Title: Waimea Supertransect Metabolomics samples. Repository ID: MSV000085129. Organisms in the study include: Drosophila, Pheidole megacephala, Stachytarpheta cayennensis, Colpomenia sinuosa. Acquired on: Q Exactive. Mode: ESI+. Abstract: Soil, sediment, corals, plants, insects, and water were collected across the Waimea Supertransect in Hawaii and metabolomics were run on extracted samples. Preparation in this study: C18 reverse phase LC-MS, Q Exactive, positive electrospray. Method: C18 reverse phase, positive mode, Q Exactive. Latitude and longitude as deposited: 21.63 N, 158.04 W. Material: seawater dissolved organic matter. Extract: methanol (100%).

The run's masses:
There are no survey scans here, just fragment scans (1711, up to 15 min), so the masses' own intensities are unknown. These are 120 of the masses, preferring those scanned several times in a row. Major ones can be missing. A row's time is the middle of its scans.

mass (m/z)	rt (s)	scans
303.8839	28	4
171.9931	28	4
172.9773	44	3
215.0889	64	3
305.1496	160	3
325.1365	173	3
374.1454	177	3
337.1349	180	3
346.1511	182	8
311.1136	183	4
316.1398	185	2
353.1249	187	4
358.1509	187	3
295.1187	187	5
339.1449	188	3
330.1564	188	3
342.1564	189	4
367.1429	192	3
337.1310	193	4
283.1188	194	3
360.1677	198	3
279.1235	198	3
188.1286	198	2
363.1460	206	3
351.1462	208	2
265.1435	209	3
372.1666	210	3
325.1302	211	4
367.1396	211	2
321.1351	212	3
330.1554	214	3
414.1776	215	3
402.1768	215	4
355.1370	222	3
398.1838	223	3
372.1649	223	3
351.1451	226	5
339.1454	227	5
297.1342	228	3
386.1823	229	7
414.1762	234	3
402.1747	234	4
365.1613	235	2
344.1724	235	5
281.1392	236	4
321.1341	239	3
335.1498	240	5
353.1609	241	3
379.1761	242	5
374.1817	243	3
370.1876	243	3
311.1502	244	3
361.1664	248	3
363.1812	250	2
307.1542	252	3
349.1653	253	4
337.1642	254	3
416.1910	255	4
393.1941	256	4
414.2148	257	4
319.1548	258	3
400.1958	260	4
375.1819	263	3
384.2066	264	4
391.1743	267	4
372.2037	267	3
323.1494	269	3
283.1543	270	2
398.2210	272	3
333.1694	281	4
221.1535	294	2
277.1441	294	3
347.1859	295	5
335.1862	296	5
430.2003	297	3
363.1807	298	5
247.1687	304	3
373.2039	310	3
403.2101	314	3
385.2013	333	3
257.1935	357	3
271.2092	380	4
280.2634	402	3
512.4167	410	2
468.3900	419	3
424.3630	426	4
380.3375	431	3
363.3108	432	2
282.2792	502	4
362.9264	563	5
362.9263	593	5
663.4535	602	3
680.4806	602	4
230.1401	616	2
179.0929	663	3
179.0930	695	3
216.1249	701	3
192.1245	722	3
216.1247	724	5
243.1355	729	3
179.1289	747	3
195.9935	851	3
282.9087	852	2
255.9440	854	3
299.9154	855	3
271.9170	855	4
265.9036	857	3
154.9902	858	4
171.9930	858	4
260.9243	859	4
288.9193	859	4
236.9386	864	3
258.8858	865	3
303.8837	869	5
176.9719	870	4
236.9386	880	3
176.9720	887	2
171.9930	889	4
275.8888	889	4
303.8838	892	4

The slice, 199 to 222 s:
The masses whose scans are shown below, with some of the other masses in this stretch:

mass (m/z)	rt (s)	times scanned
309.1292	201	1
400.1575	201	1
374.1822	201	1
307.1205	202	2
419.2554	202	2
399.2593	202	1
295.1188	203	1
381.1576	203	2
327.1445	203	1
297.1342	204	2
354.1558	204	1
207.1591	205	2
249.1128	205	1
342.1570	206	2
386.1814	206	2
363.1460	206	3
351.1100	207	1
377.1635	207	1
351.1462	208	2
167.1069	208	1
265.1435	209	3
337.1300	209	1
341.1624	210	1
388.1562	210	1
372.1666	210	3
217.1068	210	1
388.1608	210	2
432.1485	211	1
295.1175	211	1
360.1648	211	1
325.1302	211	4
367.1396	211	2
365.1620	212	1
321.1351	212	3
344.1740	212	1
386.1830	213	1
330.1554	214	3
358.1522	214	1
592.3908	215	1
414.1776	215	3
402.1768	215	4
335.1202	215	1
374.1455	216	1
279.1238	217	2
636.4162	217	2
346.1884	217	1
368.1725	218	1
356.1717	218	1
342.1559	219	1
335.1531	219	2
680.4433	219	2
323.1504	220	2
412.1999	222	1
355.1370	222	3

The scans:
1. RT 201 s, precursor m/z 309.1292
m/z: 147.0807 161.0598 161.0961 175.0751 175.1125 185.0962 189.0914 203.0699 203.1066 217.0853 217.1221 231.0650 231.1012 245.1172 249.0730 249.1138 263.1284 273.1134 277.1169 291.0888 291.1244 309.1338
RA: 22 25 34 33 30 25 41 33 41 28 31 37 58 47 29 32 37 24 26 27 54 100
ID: Ion formula probably C14H22NaO6+. Another ion of the same compound would help confirm this.
Assigned peaks: 147.0807 C10H11O+ | 161.0598 C10H9O2+ | 161.0961 C11H13O+ | 175.0751 C11H11O2+ | 175.1125 C12H15O+ | 185.0962 C13H13O+ | 189.0914 C12H13O2+ | 203.1066 C13H15O2+ | 217.0853 C11H14NaO3+ | 245.1172 C13H18NaO3+ | 249.0730 C11H14NaO5+ | 249.1138 C14H17O4+ | 309.1338 C14H22NaO6+ precursor

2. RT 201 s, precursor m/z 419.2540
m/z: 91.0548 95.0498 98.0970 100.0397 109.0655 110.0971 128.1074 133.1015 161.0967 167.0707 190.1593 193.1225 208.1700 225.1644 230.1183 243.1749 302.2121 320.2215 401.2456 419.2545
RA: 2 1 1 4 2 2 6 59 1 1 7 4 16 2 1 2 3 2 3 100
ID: Ranked ion formulas (unconfirmed): C23H35N2O5+ 0.67. If right, neutral C23H34N2O5, [M+H]+. If C23H35N2O5+: peaks explained: 401.2456 C23H33N2O4+, 302.2121 C19H28NO2+, 208.1700 C13H22NO+, 193.1225 C12H17O2+, 190.1593 C13H20N+, 133.1015 C10H13+, 128.1074 C7H14NO+, 100.0397 C4H6NO2+.

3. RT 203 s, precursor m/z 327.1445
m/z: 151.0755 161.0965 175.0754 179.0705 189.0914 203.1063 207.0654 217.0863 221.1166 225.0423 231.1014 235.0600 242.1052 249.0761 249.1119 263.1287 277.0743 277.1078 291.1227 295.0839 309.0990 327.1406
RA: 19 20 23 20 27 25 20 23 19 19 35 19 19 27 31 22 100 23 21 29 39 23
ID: C16H23O7+; most likely C16H22O7 as [M+H]+. No structure assigned.
Assigned peaks: 151.0755 C9H11O2+ | 161.0965 C11H13O+ | 175.0754 C11H11O2+ | 179.0705 C10H11O3+ | 189.0914 C12H13O2+ | 203.1063 C13H15O2+ | 207.0654 C11H11O4+ | 217.0863 C13H13O3+ | 231.1014 C14H15O3+ | 249.0761 C13H13O5+ | 249.1119 C14H17O4+ | 263.1287 C15H19O4+ | 277.1078 C15H17O5+ | 291.1227 C16H19O5+

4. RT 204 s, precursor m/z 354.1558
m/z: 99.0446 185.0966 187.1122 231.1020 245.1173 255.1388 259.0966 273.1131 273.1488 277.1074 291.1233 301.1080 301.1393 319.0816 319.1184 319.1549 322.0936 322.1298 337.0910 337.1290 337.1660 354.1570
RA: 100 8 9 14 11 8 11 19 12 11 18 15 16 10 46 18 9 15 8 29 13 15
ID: Reads as calcium adduct ion (CaC13H30O8+).

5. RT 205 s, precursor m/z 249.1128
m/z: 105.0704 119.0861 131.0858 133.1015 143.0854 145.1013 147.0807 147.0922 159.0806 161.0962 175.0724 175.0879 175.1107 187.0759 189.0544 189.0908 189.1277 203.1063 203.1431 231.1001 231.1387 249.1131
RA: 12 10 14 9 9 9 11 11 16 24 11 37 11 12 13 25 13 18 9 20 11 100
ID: Ion formula probably C14H17O4+.
Assigned peaks: 105.0704 C8H9+ | 119.0861 C9H11+ | 131.0858 C10H11+ | 133.1015 C10H13+ | 143.0854 C11H11+ | 145.1013 C11H13+ | 147.0807 C10H11O+ | 159.0806 C11H11O+ | 161.0962 C11H13O+ | 187.0759 C12H11O2+ | 189.0544 C11H9O3+ | 189.0908 C12H13O2+ | 249.1131 C14H17O4+ precursor

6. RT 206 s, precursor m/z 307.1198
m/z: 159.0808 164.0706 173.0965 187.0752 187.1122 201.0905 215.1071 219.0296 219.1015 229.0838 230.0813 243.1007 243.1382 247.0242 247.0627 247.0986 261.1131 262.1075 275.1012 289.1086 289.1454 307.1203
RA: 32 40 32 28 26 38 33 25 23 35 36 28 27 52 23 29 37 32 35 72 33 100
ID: Ion formula probably C16H19O6+. A better scan would help confirm this.
Assigned peaks: 159.0808 C11H11O+ | 173.0965 C12H13O+ | 187.0752 C12H11O2+ | 187.1122 C13H15O+ | 215.1071 C14H15O2+ | 219.0296 C11H7O5+ | 219.1015 C13H15O3+ | 247.0627 C13H11O5+ | 247.0986 C14H15O4+ | 261.1131 C15H17O4+ | 289.1086 C16H17O5+ | 307.1203 C16H19O6+ precursor

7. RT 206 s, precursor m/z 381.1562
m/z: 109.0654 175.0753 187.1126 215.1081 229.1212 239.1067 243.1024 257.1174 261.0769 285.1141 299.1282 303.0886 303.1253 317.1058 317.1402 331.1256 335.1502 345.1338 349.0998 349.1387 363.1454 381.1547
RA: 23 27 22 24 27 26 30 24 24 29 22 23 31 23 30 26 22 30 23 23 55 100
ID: C19H25O8+; most likely C19H24O8 as [M+H]+. No structure assigned. A better scan would help confirm this.
Assigned peaks: 109.0654 C7H9O+ | 175.0753 C11H11O2+ | 187.1126 C13H15O+ | 215.1081 C14H15O2+ | 239.1067 C16H15O2+ | 243.1024 C15H15O3+ | 257.1174 C16H17O3+ | 261.0769 C14H13O5+ | 285.1141 C17H17O4+ | 299.1282 C18H19O4+ | 303.0886 C16H15O6+ | 303.1253 C17H19O5+ | 317.1402 C18H21O5+ | 335.1502 C18H23O6+ | 345.1338 C19H21O6+ | 363.1454 C19H23O7+ | 381.1547 C19H25O8+ precursor

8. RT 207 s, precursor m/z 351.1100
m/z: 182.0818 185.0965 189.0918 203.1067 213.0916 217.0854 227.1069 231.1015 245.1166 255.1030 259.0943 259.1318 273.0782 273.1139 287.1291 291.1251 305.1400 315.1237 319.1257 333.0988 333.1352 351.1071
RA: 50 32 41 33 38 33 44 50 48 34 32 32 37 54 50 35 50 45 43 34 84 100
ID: Ion formula probably C17H19O8+. May be an in-source fragment.
Assigned peaks: 185.0965 C13H13O+ | 189.0918 C12H13O2+ | 203.1067 C13H15O2+ | 213.0916 C14H13O2+ | 227.1069 C15H15O2+ | 231.1015 C14H15O3+ | 255.1030 C16H15O3+ | 273.0782 C15H13O5+ | 273.1139 C16H17O4+ | 333.0988 C17H17O7+ | 351.1071 C17H19O8+ precursor

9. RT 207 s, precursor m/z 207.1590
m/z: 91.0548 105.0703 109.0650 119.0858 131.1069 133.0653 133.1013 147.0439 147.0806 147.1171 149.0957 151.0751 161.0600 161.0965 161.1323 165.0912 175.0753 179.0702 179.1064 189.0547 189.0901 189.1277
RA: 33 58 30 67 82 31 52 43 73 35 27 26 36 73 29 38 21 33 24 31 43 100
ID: C10H23O4+; most likely C10H22O4 as [M+H]+. No structure assigned.

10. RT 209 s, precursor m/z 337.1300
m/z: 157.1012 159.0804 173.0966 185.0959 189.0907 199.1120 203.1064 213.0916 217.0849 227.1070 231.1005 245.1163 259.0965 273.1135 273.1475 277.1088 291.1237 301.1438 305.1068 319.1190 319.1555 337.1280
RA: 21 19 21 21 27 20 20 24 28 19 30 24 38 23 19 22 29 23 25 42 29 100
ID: Ion formula probably C17H21O7+.
Assigned peaks: 157.1012 C12H13+ | 159.0804 C11H11O+ | 173.0966 C12H13O+ | 185.0959 C13H13O+ | 189.0907 C12H13O2+ | 199.1120 C14H15O+ | 203.1064 C13H15O2+ | 213.0916 C14H13O2+ | 227.1070 C15H15O2+ | 259.0965 C15H15O4+ | 273.1135 C16H17O4+ | 277.1088 C15H17O5+ | 291.1237 C16H19O5+ | 319.1190 C17H19O6+ | 337.1280 C17H21O7+ precursor

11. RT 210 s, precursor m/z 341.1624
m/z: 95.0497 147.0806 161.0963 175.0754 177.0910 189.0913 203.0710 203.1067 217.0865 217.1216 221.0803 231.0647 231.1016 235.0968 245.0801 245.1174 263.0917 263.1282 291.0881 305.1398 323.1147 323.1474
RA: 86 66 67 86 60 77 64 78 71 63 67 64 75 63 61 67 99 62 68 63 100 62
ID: C17H25O7+; most likely C17H24O7 as [M+H]+. No structure assigned.
Assigned peaks: 95.0497 C6H7O+ | 147.0806 C10H11O+ | 161.0963 C11H13O+ | 175.0754 C11H11O2+ | 177.0910 C11H13O2+ | 189.0913 C12H13O2+ | 203.1067 C13H15O2+ | 231.1016 C14H15O3+ | 235.0968 C13H15O4+ | 245.1174 C15H17O3+ | 263.0917 C14H15O5+ | 263.1282 C15H19O4+ | 305.1398 C17H21O5+

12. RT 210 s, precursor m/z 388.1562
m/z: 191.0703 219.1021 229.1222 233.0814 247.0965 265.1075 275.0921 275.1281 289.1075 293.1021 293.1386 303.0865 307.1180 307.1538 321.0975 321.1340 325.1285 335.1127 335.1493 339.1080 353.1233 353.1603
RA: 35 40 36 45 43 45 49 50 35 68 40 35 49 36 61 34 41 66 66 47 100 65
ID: Ranked ion formulas (unconfirmed): C21H26NO4S+ 0.09.

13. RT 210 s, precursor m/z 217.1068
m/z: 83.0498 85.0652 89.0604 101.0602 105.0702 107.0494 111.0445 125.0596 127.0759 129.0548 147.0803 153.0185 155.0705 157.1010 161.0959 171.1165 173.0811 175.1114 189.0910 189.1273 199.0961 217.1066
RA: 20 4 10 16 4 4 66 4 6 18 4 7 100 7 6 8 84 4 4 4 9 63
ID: [M+H]+ of C10H16O5; best candidate, uncertain: Lactone G (AA-DEG), O=C1CCCCC(=O)OCCOCCO1.
Assigned peaks: 83.0498 C5H7O+ | 85.0652 C5H9O+ | 89.0604 C4H9O2+ | 101.0602 C5H9O2+ | 107.0494 C7H7O+ | 111.0445 C6H7O2+ | 125.0596 C7H9O2+ | 127.0759 C7H11O2+ | 129.0548 C6H9O3+ | 155.0705 C8H11O3+ | 173.0811 C8H13O4+ | 217.1066 C10H17O5+ precursor
Possible structures for C10H16O5 [M+H]+ (probability): Lactone G (AA-DEG), O=C1CCCCC(=O)OCCOCCO1, p=0.60 | not listed, p=0.40

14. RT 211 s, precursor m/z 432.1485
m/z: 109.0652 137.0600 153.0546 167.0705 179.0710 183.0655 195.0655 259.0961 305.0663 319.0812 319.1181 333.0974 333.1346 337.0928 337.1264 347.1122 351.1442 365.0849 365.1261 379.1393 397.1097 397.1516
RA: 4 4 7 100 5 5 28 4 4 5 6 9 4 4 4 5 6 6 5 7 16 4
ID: Reads as calcium adduct ion (CaC18H32O7S+).

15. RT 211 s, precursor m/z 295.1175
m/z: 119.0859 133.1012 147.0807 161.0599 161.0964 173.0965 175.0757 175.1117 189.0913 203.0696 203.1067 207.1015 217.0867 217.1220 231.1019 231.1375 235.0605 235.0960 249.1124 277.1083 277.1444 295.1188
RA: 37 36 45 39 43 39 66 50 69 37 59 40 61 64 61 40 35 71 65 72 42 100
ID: C15H19O6+; most likely C15H18O6 as [M+H]+. No structure assigned.
Assigned peaks: 119.0859 C9H11+ | 133.1012 C10H13+ | 147.0807 C10H11O+ | 161.0599 C10H9O2+ | 161.0964 C11H13O+ | 173.0965 C12H13O+ | 175.0757 C11H11O2+ | 175.1117 C12H15O+ | 189.0913 C12H13O2+ | 203.1067 C13H15O2+ | 207.1015 C12H15O3+ | 217.0867 C13H13O3+ | 217.1220 C14H17O2+ | 231.1019 C14H15O3+ | 235.0605 C12H11O5+ | 249.1124 C14H17O4+ | 277.1083 C15H17O5+ | 295.1188 C15H19O6+ precursor

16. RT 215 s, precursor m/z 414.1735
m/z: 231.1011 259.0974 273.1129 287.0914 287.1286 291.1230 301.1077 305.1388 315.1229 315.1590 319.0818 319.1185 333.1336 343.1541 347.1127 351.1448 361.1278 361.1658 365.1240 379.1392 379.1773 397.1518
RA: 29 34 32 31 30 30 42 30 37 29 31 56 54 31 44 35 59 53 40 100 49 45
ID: Ion formula probably C19H28NO9+. A better scan would help confirm this.
Assigned peaks: 273.1129 C16H17O4+ | 287.0914 C16H15O5+ | 287.1286 C17H19O4+ | 291.1230 C16H19O5+ | 301.1077 C17H17O5+ | 305.1388 C17H21O5+ | 315.1229 C18H19O5+ | 319.0818 C16H15O7+ | 319.1185 C17H19O6+ | 333.1336 C18H21O6+ | 347.1127 C18H19O7+ | 351.1448 C18H23O7+ | 361.1278 C19H21O7+ | 365.1240 C18H21O8+ | 379.1392 C19H23O8+ | 397.1518 C19H25O9+

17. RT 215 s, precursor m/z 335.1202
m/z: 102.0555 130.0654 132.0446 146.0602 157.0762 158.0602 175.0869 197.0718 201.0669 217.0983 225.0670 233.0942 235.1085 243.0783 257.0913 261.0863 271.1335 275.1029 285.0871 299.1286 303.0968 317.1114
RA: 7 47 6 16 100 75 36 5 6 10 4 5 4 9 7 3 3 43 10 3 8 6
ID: Reads as calcium adduct ion (CaC8H24N4O6Na+).

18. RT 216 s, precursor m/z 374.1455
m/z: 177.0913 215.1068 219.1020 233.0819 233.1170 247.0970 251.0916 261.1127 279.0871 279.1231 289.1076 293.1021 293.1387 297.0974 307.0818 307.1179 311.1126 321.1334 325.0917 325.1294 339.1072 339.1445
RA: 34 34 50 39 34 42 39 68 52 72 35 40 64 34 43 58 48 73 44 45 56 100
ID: C16H24NO9+; most likely C16H20O9 as [M+NH4]+. No structure assigned.
Assigned peaks: 177.0913 C11H13O2+ | 215.1068 C14H15O2+ | 219.1020 C13H15O3+ | 233.0819 C13H13O4+ | 233.1170 C14H17O3+ | 247.0970 C14H15O4+ | 251.0916 C13H15O5+ | 261.1127 C15H17O4+ | 279.0871 C14H15O6+ | 279.1231 C15H19O5+ | 293.1021 C15H17O6+ | 297.0974 C14H17O7+ | 307.0818 C15H15O7+ | 311.1126 C15H19O7+ | 325.0917 C15H17O8+ | 339.1072 C16H19O8+

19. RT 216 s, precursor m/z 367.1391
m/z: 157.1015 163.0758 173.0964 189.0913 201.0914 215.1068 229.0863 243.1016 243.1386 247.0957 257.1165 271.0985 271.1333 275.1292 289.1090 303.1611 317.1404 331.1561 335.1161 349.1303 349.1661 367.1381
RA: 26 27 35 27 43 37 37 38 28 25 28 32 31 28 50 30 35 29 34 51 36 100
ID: The ion is C18H23O8+. A better scan would help confirm this.
Assigned peaks: 157.1015 C12H13+ | 163.0758 C10H11O2+ | 173.0964 C12H13O+ | 189.0913 C12H13O2+ | 201.0914 C13H13O2+ | 215.1068 C14H15O2+ | 229.0863 C14H13O3+ | 243.1016 C15H15O3+ | 243.1386 C16H19O2+ | 271.0985 C16H15O4+ | 271.1333 C17H19O3+ | 275.1292 C16H19O4+ | 289.1090 C16H17O5+ | 335.1161 C17H19O7+ | 349.1303 C18H21O7+ | 367.1381 C18H23O8+ precursor

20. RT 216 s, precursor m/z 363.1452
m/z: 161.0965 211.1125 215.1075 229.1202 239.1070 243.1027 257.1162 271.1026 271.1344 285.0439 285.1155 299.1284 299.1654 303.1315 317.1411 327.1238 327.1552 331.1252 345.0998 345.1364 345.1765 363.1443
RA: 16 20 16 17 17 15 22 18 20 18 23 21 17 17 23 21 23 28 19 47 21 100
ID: Appears at about the same time as scan 7, and the two masses fit one molecule, C19H24O8, as [M+H]+ there and [M+H-H2O]+ here. That would make the ion C19H23O7+.
Assigned peaks: 161.0965 C11H13O+ | 211.1125 C15H15O+ | 215.1075 C14H15O2+ | 239.1070 C16H15O2+ | 243.1027 C15H15O3+ | 271.1344 C17H19O3+ | 299.1284 C18H19O4+ | 317.1411 C18H21O5+ | 327.1238 C19H19O5+ | 345.1364 C19H21O6+ | 363.1443 C19H23O7+ precursor
Possible structures for C19H22O7 [M+H]+ (probability): Nagilactone C, CC(C)c1oc(=O)cc2c1C(O)C1OC(=O)C3(C)C(O)C4OC4C2(C)C13, p=0.19 | not listed, p=0.81

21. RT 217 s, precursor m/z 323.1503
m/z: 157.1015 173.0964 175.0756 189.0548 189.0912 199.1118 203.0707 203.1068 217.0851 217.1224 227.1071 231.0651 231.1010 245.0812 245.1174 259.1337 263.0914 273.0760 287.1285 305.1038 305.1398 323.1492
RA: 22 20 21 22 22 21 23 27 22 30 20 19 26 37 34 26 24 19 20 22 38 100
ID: Reads as metal adduct ion.

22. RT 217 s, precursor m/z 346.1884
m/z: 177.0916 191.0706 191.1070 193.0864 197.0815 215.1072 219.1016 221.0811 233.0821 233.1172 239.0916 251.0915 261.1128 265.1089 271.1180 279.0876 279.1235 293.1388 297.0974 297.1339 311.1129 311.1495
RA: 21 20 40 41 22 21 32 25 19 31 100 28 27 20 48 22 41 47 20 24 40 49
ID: C16H28NO7+; most likely C16H24O7 as [M+NH4]+. No structure assigned.
Assigned peaks: 177.0916 C11H13O2+ | 197.0815 C10H13O4+ | 215.1072 C14H15O2+ | 219.1016 C13H15O3+ | 233.0821 C13H13O4+ | 233.1172 C14H17O3+ | 251.0915 C13H15O5+ | 261.1128 C15H17O4+ | 265.1089 C14H17O5+ | 271.1180 C13H19O6+ | 279.1235 C15H19O5+ | 293.1388 C16H21O5+ | 297.1339 C15H21O6+ | 311.1495 C16H23O6+

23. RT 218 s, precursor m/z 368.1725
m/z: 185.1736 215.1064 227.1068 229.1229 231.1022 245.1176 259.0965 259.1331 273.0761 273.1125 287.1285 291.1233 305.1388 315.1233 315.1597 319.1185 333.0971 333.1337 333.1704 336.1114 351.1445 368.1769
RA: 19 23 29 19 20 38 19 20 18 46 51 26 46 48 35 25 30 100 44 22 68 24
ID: Ion formula probably C18H26NO7+. Another ion of the same compound would help confirm this.
Assigned peaks: 215.1064 C14H15O2+ | 227.1068 C15H15O2+ | 229.1229 C15H17O2+ | 231.1022 C14H15O3+ | 245.1176 C15H17O3+ | 259.0965 C15H15O4+ | 259.1331 C16H19O3+ | 273.0761 C15H13O5+ | 273.1125 C16H17O4+ | 287.1285 C17H19O4+ | 291.1233 C16H19O5+ | 305.1388 C17H21O5+ | 315.1233 C18H19O5+ | 319.1185 C17H19O6+ | 333.1337 C18H21O6+ | 351.1445 C18H23O7+

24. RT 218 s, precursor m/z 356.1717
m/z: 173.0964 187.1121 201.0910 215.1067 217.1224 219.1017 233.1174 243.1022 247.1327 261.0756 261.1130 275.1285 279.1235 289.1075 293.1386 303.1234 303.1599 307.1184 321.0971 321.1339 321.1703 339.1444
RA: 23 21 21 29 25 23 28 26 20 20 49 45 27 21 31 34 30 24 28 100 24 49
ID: Reads as calcium adduct ion (CaC13H32O8+).

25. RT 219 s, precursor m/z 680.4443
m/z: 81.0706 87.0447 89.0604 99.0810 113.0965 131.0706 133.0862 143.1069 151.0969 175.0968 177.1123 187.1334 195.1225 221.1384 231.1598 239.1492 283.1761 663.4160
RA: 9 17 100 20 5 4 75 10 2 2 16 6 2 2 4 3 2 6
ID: Tentatively OCCOCCOCCOCCOCCOCCOCCCCOCCOCCOCCOCCOCCOCCOCCO or a related isomer (C30H62O15, [M+NH4]+). Likely class: Organooxygen compounds.
Assigned peaks: 81.0706 C6H9+ | 87.0447 C4H7O2+ | 89.0604 C4H9O2+ | 99.0810 C6H11O+ | 113.0965 C7H13O+ | 131.0706 C6H11O3+ | 133.0862 C6H13O3+ | 143.1069 C8H15O2+ | 177.1123 C8H17O4+ | 187.1334 C10H19O3+ | 663.4160 C30H63O15+

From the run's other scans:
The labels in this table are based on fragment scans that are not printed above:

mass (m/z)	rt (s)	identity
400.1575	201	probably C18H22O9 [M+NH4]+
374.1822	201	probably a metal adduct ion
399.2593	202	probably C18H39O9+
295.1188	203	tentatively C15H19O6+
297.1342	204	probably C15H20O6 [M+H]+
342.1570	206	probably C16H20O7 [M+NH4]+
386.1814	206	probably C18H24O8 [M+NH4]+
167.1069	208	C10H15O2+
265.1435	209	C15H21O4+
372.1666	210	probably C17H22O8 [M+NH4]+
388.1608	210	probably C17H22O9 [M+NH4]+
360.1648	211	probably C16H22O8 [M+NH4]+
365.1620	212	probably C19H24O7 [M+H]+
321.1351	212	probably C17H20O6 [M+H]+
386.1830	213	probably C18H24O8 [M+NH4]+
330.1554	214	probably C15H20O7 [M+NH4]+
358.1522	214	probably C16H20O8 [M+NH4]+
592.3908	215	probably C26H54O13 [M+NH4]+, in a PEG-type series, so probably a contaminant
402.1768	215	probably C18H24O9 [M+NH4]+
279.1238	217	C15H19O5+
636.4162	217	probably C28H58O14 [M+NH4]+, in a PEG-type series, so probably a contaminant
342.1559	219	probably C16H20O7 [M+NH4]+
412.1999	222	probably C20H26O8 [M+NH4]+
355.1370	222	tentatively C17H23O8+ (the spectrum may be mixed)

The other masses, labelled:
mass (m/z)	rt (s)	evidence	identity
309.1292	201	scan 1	tentatively C14H22NaO6+
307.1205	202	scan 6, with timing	probably [M+H-H2O]+ of the molecule that gives 342.1570 (C16H20O7)
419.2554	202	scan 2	unknown
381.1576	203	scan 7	probably C19H24O8 [M+H]+
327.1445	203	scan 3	probably C16H22O7 [M+H]+
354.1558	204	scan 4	probably a calcium adduct ion
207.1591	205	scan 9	probably C10H22O4 [M+H]+
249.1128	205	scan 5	tentatively C14H17O4+
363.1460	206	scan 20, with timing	probably C19H22O7 [M+H]+, though it may just be [M+Na]+ of the molecule that gives 341.1624 (C17H24O7)
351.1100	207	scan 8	tentatively C17H19O8+
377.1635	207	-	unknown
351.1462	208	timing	probably [M+H-H2O]+ of the molecule that gives 386.1814 (C18H24O8)
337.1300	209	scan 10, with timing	probably [M+H-H2O]+ of the molecule that gives 372.1666 (C17H22O8)
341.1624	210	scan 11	probably C17H24O7 [M+H]+
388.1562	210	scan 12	unknown
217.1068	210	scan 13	tentatively Lactone G (AA-DEG), C10H16O5 [M+H]+, usually a lab contaminant
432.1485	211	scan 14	probably a calcium adduct ion
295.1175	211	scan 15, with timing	probably [M+H-H2O]+ of the molecule that gives 330.1554 (C15H20O7)
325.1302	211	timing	probably [M+H-H2O]+ of the molecule that gives 360.1648 (C16H22O8)
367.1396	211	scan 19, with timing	probably [M+H-H2O]+ of the molecule that gives 402.1768 (C18H24O9)
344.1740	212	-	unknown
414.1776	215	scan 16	tentatively C19H28NO9+
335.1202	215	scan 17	probably a calcium adduct ion
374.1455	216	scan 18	probably C16H20O9 [M+NH4]+
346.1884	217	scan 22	probably C16H24O7 [M+NH4]+
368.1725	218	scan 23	tentatively C18H26NO7+
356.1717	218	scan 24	probably a calcium adduct ion
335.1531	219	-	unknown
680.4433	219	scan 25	tentatively OCCOCCOCCOCCOCCOCCOCCCCOCCOCCOCCOCCOCCOCCOCCO or an isomer, C30H62O15 [M+NH4]+, usually a lab contaminant
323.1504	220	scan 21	probably a metal adduct ion

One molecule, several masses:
- At 206 s, 2 masses probably come from one molecule, C16H20O7: 342.1570 [M+NH4]+ and 307.1205 [M+H-H2O]+.
- At 206 s, 2 masses probably come from one molecule, C18H24O8: 386.1814 [M+NH4]+ and 351.1462 [M+H-H2O]+.
- At 210 s, 2 masses probably come from one molecule, C17H22O8: 372.1666 [M+NH4]+ and 337.1300 [M+H-H2O]+.
- At 211 s, 2 masses probably come from one molecule, C16H22O8: 360.1648 [M+NH4]+ and 325.1302 [M+H-H2O]+.
- At 214 s, 2 masses probably come from one molecule, C15H20O7: 330.1554 [M+NH4]+ and 295.1175 [M+H-H2O]+.
- At 215 s, 2 masses probably come from one molecule, C18H24O9: 402.1768 [M+NH4]+ and 367.1396 [M+H-H2O]+.